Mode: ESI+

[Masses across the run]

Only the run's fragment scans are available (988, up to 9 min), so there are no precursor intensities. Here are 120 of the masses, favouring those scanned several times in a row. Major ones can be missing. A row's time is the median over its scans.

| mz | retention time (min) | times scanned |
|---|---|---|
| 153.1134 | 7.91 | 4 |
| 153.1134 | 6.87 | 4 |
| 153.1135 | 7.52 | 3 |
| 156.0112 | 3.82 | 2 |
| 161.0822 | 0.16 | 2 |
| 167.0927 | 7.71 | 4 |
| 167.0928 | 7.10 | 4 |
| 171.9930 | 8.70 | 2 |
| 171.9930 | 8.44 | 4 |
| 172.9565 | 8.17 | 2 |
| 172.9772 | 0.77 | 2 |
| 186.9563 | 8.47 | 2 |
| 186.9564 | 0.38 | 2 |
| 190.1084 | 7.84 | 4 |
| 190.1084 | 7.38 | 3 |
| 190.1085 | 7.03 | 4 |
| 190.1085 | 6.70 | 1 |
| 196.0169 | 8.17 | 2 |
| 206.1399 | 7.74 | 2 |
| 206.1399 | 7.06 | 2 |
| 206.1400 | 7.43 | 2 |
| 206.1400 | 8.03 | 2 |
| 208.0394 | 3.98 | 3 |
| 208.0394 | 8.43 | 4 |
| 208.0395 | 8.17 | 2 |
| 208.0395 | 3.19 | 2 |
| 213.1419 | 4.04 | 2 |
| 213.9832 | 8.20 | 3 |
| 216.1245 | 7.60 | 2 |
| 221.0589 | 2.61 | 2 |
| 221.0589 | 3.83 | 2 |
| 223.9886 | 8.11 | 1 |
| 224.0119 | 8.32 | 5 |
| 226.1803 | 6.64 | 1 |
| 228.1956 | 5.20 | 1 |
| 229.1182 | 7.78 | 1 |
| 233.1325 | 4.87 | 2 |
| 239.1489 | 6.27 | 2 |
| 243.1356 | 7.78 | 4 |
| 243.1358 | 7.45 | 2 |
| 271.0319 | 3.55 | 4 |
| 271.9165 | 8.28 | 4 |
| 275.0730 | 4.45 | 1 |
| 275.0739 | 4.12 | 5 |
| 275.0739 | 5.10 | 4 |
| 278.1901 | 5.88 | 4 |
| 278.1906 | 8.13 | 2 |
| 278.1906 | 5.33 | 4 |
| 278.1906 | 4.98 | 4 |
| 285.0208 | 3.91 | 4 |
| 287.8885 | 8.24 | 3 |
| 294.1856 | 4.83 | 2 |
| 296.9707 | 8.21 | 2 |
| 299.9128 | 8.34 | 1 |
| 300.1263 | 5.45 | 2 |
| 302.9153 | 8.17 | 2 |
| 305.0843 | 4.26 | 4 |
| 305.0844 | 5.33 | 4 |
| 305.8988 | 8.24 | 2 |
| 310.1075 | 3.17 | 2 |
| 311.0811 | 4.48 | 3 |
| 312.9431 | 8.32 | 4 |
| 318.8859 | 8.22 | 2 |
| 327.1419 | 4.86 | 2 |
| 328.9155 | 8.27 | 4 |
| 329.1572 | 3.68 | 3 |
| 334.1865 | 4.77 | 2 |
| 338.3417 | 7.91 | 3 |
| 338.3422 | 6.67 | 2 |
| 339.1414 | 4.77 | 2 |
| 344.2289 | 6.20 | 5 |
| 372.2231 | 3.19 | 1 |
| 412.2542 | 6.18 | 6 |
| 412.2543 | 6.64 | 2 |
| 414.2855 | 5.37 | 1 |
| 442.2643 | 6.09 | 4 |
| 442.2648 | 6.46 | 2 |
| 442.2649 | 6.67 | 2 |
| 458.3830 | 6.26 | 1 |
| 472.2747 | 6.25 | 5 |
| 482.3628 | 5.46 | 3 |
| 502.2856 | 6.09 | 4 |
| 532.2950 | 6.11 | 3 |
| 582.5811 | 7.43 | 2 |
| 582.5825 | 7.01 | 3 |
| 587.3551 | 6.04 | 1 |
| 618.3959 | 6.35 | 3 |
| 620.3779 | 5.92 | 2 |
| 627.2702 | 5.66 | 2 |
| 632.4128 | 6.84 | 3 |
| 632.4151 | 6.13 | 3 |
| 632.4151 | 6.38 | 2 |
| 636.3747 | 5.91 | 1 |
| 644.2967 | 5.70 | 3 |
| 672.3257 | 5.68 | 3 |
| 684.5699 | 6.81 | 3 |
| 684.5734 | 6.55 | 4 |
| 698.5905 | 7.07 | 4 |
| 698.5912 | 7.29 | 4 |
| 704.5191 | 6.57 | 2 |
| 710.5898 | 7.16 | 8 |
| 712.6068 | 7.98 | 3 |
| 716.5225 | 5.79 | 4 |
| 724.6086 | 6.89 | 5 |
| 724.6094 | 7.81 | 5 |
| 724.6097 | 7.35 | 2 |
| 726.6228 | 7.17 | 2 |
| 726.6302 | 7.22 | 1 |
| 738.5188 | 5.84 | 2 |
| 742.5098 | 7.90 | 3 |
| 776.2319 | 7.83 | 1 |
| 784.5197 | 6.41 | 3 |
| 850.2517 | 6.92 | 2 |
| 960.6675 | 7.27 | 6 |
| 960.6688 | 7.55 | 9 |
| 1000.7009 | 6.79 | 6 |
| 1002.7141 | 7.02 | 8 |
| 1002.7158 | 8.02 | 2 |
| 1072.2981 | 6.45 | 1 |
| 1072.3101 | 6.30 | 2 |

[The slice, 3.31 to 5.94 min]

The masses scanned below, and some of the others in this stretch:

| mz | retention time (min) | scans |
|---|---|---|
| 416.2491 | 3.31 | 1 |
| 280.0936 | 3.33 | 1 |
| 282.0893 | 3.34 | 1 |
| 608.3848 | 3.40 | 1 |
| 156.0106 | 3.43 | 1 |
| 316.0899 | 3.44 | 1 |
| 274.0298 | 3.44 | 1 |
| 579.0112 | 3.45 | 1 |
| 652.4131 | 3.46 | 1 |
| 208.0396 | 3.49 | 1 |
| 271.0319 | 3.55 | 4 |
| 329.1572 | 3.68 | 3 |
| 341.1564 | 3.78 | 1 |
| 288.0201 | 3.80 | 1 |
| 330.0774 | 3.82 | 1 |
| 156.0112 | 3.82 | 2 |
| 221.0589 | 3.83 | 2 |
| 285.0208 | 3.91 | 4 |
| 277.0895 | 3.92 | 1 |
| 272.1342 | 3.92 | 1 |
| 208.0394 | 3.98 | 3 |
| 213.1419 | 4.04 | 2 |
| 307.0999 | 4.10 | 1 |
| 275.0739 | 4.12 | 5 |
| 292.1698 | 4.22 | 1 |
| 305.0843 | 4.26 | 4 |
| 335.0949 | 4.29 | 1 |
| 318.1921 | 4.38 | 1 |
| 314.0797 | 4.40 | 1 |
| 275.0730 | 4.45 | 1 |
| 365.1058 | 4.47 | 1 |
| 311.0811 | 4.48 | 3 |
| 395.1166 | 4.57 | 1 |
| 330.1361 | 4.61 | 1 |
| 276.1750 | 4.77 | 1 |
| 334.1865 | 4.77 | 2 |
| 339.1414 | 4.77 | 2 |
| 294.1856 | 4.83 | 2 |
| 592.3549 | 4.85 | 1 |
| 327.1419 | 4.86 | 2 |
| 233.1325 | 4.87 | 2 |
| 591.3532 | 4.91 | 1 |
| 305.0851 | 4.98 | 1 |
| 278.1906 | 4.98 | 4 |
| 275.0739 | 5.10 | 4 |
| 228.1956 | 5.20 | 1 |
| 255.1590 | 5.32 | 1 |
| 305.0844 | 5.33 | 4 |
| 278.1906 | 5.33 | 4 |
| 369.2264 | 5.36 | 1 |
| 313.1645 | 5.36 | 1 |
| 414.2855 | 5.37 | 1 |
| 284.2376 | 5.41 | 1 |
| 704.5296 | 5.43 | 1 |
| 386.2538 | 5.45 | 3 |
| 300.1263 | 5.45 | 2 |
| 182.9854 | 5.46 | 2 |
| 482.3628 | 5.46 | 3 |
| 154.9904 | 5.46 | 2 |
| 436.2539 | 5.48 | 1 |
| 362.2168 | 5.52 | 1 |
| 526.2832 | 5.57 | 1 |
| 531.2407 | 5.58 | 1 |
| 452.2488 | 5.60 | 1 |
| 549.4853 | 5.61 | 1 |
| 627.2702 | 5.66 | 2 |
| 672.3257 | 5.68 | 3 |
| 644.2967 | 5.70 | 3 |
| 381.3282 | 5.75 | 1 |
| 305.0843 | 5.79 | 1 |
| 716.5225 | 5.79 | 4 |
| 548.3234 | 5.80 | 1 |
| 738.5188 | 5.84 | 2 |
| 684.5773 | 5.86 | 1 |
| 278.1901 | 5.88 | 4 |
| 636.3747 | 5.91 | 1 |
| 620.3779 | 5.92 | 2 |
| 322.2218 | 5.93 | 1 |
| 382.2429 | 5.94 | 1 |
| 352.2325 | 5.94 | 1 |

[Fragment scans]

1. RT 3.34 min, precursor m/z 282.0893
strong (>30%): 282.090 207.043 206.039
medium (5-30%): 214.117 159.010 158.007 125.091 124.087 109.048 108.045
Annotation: Fragments with one fitting formula: 124.087 C6H10N3+, 108.045 C6H6NO+.

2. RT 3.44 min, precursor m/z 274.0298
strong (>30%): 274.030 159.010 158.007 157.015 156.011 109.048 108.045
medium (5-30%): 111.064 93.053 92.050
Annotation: Fragments with one fitting formula: 108.045 C6H6NO+, 92.050 C6H6N+.

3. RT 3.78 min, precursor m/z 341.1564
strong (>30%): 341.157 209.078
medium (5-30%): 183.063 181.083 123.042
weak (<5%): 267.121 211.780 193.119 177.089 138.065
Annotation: C15H26NaO7+; most likely C15H26O7 as [M+Na]+. No structure assigned. Confidence 0.77.
Fragment ions: m/z 123.042 C5H8NaO2+; m/z 177.089 C9H14NaO2+; m/z 181.083 C8H14NaO3+; m/z 183.063 C7H12NaO4+; m/z 209.078 C9H14NaO4+; m/z 267.121 C12H20NaO5+ (loss of C3H6O2); m/z 341.157 C15H26NaO7+ (precursor)

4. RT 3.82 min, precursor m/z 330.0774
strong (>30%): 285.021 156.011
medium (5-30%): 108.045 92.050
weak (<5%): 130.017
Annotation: Tentative formulas, best first: C14H18Cl2N3O2+, score 0.51. If right, neutral C14H17Cl2N3O2, [M+H]+. Assuming C14H18Cl2N3O2+: fragments: 285.021 C12H11Cl2N2O2+, 108.045 C6H6NO+, 92.050 C6H6N+. Losses from the precursor: C2H7N to 285.021.

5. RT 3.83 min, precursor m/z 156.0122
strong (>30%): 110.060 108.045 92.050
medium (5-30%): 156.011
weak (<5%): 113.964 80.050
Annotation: [M+H-H2O]+ of C6H7NO3S, probably Sulfanilic acid, Nc1ccc(S(=O)(=O)O)cc1. Confidence 0.86.
Fragment ions: m/z 92.050 C6H6N+ (loss of O2S); m/z 108.045 C6H6NO+ (loss of OS); m/z 156.011 C6H6NO2S+ (precursor)
Ranked candidates for C6H7NO3S [M+H-H2O]+: Sulfanilic acid, Nc1ccc(S(=O)(=O)O)cc1, p=86%; none of these, p=14%

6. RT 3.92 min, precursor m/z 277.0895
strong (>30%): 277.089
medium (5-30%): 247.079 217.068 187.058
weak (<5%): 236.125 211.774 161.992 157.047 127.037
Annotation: Tentative formulas, best first: C15H17O3S+, score 0.49; C9H18NaO8+, score 0.38. Losses from the precursor: CH2O to 247.079, C2H4O2 to 217.068.

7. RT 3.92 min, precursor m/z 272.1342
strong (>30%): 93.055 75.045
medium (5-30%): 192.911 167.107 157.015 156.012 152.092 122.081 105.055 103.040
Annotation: Best ion formula, uncertain: C9H22NO8+. Confidence 0.56.
Fragment ions: m/z 75.045 C3H7O2+; m/z 93.055 C3H9O3+; m/z 103.040 C4H7O3+; m/z 105.055 C4H9O3+; m/z 122.081 C4H12NO3+; m/z 152.092 C5H14NO4+

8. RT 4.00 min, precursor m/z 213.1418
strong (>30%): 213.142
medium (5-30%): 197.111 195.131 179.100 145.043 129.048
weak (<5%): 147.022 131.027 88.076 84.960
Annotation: Losses from the precursor: H2O to 195.131.

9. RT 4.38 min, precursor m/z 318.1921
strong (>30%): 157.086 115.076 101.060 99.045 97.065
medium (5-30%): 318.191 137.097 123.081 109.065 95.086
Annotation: C15H28NO6+; most likely C15H24O6 as [M+NH4]+. No structure assigned. Confidence 0.89.
Fragment ions: m/z 95.086 C7H11+; m/z 97.065 C6H9O+; m/z 99.045 C5H7O2+; m/z 101.060 C5H9O2+; m/z 109.065 C7H9O+; m/z 115.076 C6H11O2+; m/z 123.081 C8H11O+; m/z 137.097 C9H13O+; m/z 157.086 C8H13O3+; m/z 318.191 C15H28NO6+ (precursor)
Ranked candidates for C15H24O6 [M+NH4]+: CC=COC1C(C2COC(C)(C)O2)OC2OC(C)(C)OC21, p=11%; none of these, p=89%

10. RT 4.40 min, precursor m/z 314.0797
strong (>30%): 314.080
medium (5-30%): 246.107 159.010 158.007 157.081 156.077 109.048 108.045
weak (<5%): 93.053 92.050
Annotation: Fragments with one fitting formula: 156.077 C6H10N3O2+, 108.045 C6H6NO+, 92.050 C6H6N+.

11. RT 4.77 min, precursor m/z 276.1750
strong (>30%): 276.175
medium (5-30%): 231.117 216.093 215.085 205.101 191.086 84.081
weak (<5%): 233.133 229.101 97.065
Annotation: [M+H]+ of C20H21N, probably cyclobenzaprine, CN(C)CCC=C1c2ccccc2C=Cc2ccccc21. Confidence 0.74.
Fragment ions: m/z 84.081 C5H10N+; m/z 191.086 C15H11+ (loss of C5H11N); m/z 205.101 C16H13+ (loss of C4H9N); m/z 216.093 C17H12+•; m/z 231.117 C18H15+ (loss of C2H7N); m/z 233.133 C18H17+ (loss of C2H5N); m/z 276.175 C20H22N+ (precursor)
Ranked candidates for C20H21N [M+H]+: cyclobenzaprine, CN(C)CCC=C1c2ccccc2C=Cc2ccccc21, p=74%; none of these, p=26%

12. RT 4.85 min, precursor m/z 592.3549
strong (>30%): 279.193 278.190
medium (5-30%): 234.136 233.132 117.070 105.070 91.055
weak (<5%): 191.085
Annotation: Fragments with one fitting formula: 117.070 C9H9+, 105.070 C8H9+, 91.055 C7H7+.

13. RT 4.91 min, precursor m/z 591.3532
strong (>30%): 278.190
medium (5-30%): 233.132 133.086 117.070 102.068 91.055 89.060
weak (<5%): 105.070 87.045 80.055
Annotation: Fragments with one fitting formula: 117.070 C9H9+, 91.055 C7H7+, 89.060 C4H9O2+. Often a marker: 89.060 (polyethylene glycol unit); isomers are possible.

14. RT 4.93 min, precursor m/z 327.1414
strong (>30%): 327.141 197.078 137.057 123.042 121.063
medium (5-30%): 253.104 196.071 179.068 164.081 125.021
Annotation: C14H24NaO7+; most likely C14H24O7 as [M+Na]+. No structure assigned. Confidence 0.86.
Fragment ions: m/z 121.063 C6H10NaO+; m/z 123.042 C5H8NaO2+; m/z 125.021 C4H6NaO3+; m/z 137.057 C6H10NaO2+; m/z 179.068 C8H12NaO3+; m/z 197.078 C8H14NaO4+; m/z 253.104 C11H18NaO5+ (loss of C3H6O2); m/z 327.141 C14H24NaO7+ (precursor)

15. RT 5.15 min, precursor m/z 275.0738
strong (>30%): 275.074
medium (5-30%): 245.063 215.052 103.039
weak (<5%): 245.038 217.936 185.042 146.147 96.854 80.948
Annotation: Best ion formula, uncertain: C9H16NaO8+. Confidence 0.62.
Fragment ions: m/z 103.039 C4H7O3+; m/z 185.042 C6H10NaO5+ (loss of C3H6O3); m/z 215.052 C7H12NaO6+ (loss of C2H4O2); m/z 245.063 C8H14NaO7+ (loss of CH2O); m/z 275.074 C9H16NaO8+ (precursor)
Ranked candidates for C9H16O8 [M+Na]+: acetyloxymethoxymethoxymethoxymethoxymethyl acetate, CC(=O)OCOCOCOCOCOC(C)=O, p=14%; none of these, p=86%

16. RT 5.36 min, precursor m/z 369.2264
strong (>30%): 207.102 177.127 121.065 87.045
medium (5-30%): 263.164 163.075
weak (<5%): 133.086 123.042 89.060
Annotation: [M+H]+ of C20H32O6, probably Cc1cc(CCC(=O)OCCOCCOCCO)cc(C(C)(C)C)c1O. Confidence 0.72.
Fragment ions: m/z 87.045 C4H7O2+; m/z 121.065 C8H9O+; m/z 163.075 C10H11O2+; m/z 177.127 C12H17O+; m/z 207.102 C12H15O3+; m/z 263.164 C16H23O3+
Ranked candidates for C20H32O6 [M+H]+: Cc1cc(CCC(=O)OCCOCCOCCO)cc(C(C)(C)C)c1O, p=72%; none of these, p=28%

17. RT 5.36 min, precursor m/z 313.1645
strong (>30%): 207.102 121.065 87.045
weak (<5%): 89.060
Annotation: C16H25O6+; most likely C16H24O6 as [M+H]+. No structure assigned. Confidence 0.85.
Fragment ions: m/z 87.045 C4H7O2+; m/z 121.065 C8H9O+; m/z 207.102 C12H15O3+
Ranked candidates for C16H24O6 [M+H]+: COc1ccc(CCC(=O)OCCOCCOCCO)cc1 (in silico), p=16%; none of these, p=84%

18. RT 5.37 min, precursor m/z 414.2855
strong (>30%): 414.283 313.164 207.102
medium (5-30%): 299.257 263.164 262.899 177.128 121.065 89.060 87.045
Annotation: Fragments with one fitting formula: 121.065 C8H9O+, 89.060 C4H9O2+, 87.045 C4H7O2+.

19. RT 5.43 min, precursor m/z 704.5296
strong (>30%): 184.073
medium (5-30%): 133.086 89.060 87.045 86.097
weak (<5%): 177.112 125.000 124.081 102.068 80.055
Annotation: Fragments with one fitting formula: 89.060 C4H9O2+, 87.045 C4H7O2+, 86.097 C5H12N+. Often a marker: 89.060 (polyethylene glycol unit); isomers are possible.

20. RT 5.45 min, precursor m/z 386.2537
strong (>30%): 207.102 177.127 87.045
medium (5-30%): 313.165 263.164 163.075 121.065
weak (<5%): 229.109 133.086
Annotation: [M+NH4]+ of C20H32O6, probably Cc1cc(CCC(=O)OCCOCCOCCO)cc(C(C)(C)C)c1O. Confidence 0.80. Likely class: Benzene and substituted derivatives.
Fragment ions: m/z 87.045 C4H7O2+; m/z 121.065 C8H9O+; m/z 163.075 C10H11O2+; m/z 177.127 C12H17O+; m/z 207.102 C12H15O3+; m/z 229.109 C11H17O5+; m/z 313.165 C16H25O6+ (loss of C4H11N)
Ranked candidates for C20H32O6 [M+NH4]+: Cc1cc(CCC(=O)OCCOCCOCCO)cc(C(C)(C)C)c1O, p=80%; none of these, p=20%

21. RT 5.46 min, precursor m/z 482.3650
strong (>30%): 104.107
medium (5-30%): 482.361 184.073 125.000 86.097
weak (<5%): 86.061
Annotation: Fragments with one fitting formula: 104.107 C5H14NO+, 86.097 C5H12N+. Often a marker: 104.107 (choline); isomers are possible.

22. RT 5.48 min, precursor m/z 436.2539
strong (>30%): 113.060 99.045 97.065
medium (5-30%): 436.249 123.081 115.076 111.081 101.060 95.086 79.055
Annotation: C20H38NO9+; most likely C20H34O9 as [M+NH4]+. No structure assigned. Confidence 0.84.
Fragment ions: m/z 79.055 C6H7+; m/z 95.086 C7H11+; m/z 97.065 C6H9O+; m/z 99.045 C5H7O2+; m/z 101.060 C5H9O2+; m/z 111.081 C7H11O+; m/z 113.060 C6H9O2+; m/z 115.076 C6H11O2+; m/z 123.081 C8H11O+

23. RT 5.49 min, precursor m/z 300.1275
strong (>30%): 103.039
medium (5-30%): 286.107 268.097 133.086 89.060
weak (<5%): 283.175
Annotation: Tentative formulas, best first: C10H22NO9+, score 0.18. Fragments with one fitting formula: 103.039 C4H7O3+, 89.060 C4H9O2+.

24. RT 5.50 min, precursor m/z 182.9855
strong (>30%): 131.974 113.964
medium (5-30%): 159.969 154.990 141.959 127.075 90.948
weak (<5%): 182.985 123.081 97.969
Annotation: Likely inorganic or metal-containing ion. Confidence 0.80.

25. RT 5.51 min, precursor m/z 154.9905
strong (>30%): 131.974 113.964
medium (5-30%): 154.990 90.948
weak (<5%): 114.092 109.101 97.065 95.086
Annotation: Likely iron adduct ion: FeC4H7N2O+. Confidence 0.92.

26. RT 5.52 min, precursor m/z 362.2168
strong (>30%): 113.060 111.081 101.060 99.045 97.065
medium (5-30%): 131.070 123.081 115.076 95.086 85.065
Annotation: C17H32NO7+; most likely C17H28O7 as [M+NH4]+. No structure assigned. Confidence 0.79.
Fragment ions: m/z 85.065 C5H9O+; m/z 95.086 C7H11+; m/z 97.065 C6H9O+; m/z 99.045 C5H7O2+; m/z 101.060 C5H9O2+; m/z 111.081 C7H11O+; m/z 113.060 C6H9O2+; m/z 115.076 C6H11O2+; m/z 123.081 C8H11O+; m/z 131.070 C6H11O3+

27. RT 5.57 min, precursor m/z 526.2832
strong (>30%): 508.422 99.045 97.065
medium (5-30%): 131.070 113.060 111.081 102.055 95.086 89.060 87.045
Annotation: Fragments with one fitting formula: 113.060 C6H9O2+, 111.081 C7H11O+, 102.055 C4H8NO2+, 99.045 C5H7O2+, 97.065 C6H9O+, 95.086 C7H11+, 89.060 C4H9O2+, 87.045 C4H7O2+. Often a marker: 89.060 (polyethylene glycol unit); isomers are possible.

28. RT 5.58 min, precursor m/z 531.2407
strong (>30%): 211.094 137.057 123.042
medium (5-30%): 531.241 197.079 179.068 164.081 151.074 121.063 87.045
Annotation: Tentative formulas, best first: C23H40NaO12+, score 0.11. Fragments with one fitting formula: 87.045 C4H7O2+.

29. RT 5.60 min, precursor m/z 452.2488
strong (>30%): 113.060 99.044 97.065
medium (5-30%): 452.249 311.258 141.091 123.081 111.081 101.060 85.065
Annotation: C20H38NO10+; most likely C20H34O10 as [M+NH4]+. No structure assigned. Confidence 0.75.
Fragment ions: m/z 85.065 C5H9O+; m/z 97.065 C6H9O+; m/z 99.044 C5H7O2+; m/z 101.060 C5H9O2+; m/z 111.081 C7H11O+; m/z 113.060 C6H9O2+; m/z 123.081 C8H11O+; m/z 141.091 C8H13O2+; m/z 311.258 C19H35O3+; m/z 452.249 C20H38NO10+ (precursor)

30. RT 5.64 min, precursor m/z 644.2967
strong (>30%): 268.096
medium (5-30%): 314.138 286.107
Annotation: The ion is C36H42N3O8+. This ion alone may not settle the call. Confidence 0.91.
Fragment ions: m/z 268.096 C16H14NO3+; m/z 286.107 C16H16NO4+; m/z 314.138 C18H20NO4+

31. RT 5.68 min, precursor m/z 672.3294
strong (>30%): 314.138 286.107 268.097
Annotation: Tentative formulas, best first: C36H51NO9P+, score 0.09.

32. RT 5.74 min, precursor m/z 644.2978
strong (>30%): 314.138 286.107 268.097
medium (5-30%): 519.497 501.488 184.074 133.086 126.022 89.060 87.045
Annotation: Fragments with one fitting formula: 89.060 C4H9O2+, 87.045 C4H7O2+. Often a marker: 89.060 (polyethylene glycol unit); isomers are possible.

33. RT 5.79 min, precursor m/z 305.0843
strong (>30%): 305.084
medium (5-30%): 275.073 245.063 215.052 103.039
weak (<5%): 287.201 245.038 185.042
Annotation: Best ion formula, uncertain: C10H18NaO9+. Confidence 0.62.
Fragment ions: m/z 103.039 C4H7O3+; m/z 185.042 C6H10NaO5+; m/z 215.052 C7H12NaO6+ (loss of C3H6O3); m/z 245.063 C8H14NaO7+ (loss of C2H4O2); m/z 275.073 C9H16NaO8+ (loss of CH2O); m/z 305.084 C10H18NaO9+ (precursor)

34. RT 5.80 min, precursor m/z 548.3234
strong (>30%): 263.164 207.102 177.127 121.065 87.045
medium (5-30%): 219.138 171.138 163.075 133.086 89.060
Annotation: [M+NH4]+ of C30H42O8, probably Cc1cc(CCC(=O)OCCOCCOCCOC(=O)CCc2cc(C)c(O)c(C(C)(C)C)c2)ccc1O. Confidence 0.72.
Fragment ions: m/z 87.045 C4H7O2+; m/z 121.065 C8H9O+; m/z 163.075 C10H11O2+; m/z 171.138 C10H19O2+; m/z 177.127 C12H17O+; m/z 207.102 C12H15O3+; m/z 219.138 C14H19O2+; m/z 263.164 C16H23O3+
Ranked candidates for C30H42O8 [M+NH4]+: Cc1cc(CCC(=O)OCCOCCOCCOC(=O)CCc2cc(C)c(O)c(C(C)(C)C)c2)ccc1O, p=72%; none of these, p=28%

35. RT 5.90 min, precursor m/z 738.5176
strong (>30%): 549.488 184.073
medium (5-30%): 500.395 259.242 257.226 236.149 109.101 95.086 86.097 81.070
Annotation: Fragments with one fitting formula: 109.101 C8H13+, 95.086 C7H11+, 86.097 C5H12N+, 81.070 C6H9+.

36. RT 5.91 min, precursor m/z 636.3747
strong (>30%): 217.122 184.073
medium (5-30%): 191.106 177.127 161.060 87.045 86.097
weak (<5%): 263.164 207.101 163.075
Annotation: Tentative formulas, best first: C34H54NO10+, score 0.63. Assuming C34H54NO10+: assigned ions: 263.164 C16H23O3+, 217.122 C14H17O2+, 207.101 C12H15O3+, 191.106 C12H15O2+, 177.127 C12H17O+, 163.075 C10H11O2+, 161.060 C10H9O2+, 87.045 C4H7O2+.

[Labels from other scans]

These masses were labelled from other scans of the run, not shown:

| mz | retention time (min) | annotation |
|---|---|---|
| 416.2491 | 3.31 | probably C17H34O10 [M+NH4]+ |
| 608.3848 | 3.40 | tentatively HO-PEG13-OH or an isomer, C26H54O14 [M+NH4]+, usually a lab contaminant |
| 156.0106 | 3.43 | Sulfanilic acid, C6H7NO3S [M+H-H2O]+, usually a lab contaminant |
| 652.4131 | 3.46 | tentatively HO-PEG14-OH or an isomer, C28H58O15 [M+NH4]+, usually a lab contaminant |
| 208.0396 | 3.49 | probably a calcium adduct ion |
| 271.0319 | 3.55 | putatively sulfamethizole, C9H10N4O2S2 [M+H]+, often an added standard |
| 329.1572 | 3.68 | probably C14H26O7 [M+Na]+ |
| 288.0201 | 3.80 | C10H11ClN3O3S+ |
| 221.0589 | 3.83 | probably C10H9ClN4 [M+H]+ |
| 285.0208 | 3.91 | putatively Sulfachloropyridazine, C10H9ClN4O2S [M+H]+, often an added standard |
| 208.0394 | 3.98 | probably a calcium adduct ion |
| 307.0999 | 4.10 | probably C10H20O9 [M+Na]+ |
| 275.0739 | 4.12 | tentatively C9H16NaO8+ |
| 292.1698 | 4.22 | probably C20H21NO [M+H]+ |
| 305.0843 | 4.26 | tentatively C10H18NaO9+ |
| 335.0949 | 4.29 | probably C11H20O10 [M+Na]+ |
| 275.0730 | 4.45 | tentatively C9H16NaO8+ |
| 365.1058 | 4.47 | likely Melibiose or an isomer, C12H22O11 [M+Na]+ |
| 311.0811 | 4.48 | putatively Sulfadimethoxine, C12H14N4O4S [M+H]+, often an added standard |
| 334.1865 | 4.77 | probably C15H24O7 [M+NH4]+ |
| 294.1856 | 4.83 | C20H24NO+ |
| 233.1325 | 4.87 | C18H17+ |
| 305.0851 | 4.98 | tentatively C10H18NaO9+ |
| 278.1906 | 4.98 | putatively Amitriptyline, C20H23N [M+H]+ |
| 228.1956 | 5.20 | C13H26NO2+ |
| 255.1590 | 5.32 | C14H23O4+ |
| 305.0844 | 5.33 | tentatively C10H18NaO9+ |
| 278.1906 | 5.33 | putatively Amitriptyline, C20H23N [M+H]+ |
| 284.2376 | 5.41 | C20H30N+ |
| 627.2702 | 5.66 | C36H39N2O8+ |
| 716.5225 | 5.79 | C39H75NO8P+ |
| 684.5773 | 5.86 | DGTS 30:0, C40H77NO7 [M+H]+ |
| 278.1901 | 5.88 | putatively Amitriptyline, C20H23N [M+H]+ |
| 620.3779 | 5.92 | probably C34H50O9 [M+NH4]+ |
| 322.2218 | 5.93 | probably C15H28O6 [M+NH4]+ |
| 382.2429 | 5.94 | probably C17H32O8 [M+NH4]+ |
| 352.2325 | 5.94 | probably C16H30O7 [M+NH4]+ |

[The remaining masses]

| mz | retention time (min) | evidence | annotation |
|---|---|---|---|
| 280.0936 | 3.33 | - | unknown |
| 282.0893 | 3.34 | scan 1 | unknown |
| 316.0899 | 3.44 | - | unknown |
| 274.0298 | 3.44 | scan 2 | unknown |
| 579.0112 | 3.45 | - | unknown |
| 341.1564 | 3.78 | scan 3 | probably C15H26O7 [M+Na]+ |
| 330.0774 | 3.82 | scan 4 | unknown |
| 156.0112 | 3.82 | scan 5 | likely Sulfanilic acid, C6H7NO3S [M+H-H2O]+, usually a lab contaminant |
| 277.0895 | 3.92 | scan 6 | unknown |
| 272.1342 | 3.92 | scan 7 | tentatively C9H22NO8+ |
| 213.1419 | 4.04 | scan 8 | unknown |
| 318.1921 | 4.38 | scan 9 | probably C15H24O6 [M+NH4]+ |
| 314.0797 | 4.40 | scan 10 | unknown |
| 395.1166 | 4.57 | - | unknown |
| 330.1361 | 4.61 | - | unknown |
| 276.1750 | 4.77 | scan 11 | likely cyclobenzaprine, C20H21N [M+H]+ |
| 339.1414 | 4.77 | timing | probably [M+Na]+ of the molecule that gives 334.1865 (C15H24O7) |
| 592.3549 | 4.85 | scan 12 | unknown |
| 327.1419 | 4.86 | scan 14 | probably C14H24O7 [M+Na]+ |
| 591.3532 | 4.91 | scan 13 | unknown |
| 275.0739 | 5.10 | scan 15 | tentatively C9H16NaO8+ |
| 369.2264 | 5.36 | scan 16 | likely Cc1cc(CCC(=O)OCCOCCOCCO)cc(C(C)(C)C)c1O, C20H32O6 [M+H]+, usually a lab contaminant |
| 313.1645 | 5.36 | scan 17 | probably C16H24O6 [M+H]+ |
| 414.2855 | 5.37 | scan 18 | unknown |
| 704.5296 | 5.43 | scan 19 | unknown |
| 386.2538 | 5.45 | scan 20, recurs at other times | likely Cc1cc(CCC(=O)OCCOCCOCCO)cc(C(C)(C)C)c1O, C20H32O6 [M+NH4]+, usually a lab contaminant (perhaps background, or a peak's tail) |
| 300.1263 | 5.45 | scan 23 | unknown |
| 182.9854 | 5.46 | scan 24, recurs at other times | probably an inorganic or metal-containing ion (perhaps background, or a peak's tail) |
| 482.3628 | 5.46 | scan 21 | unknown |
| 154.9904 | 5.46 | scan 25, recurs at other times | probably an iron adduct ion (perhaps background, or a peak's tail) |
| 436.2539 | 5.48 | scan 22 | probably C20H34O9 [M+NH4]+ |
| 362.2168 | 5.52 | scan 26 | probably C17H28O7 [M+NH4]+ |
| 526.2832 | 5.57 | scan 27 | unknown |
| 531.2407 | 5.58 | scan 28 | unknown |
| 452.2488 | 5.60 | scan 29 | probably C20H34O10 [M+NH4]+ |
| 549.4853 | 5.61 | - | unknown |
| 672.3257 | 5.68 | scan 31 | unknown |
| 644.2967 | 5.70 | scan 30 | probably C36H42N3O8+ |
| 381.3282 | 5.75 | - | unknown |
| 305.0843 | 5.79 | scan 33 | tentatively C10H18NaO9+ |
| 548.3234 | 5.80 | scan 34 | likely Cc1cc(CCC(=O)OCCOCCOCCOC(=O)CCc2cc(C)c(O)c(C(C)(C)C)c2)ccc1O, C30H42O8 [M+NH4]+, usually a lab contaminant |
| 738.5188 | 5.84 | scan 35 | unknown |
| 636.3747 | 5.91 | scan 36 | unknown |

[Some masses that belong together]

- At 4.77 min, 2 masses probably come from one molecule, C15H24O7: 334.1865 [M+NH4]+ and 339.1414 [M+Na]+.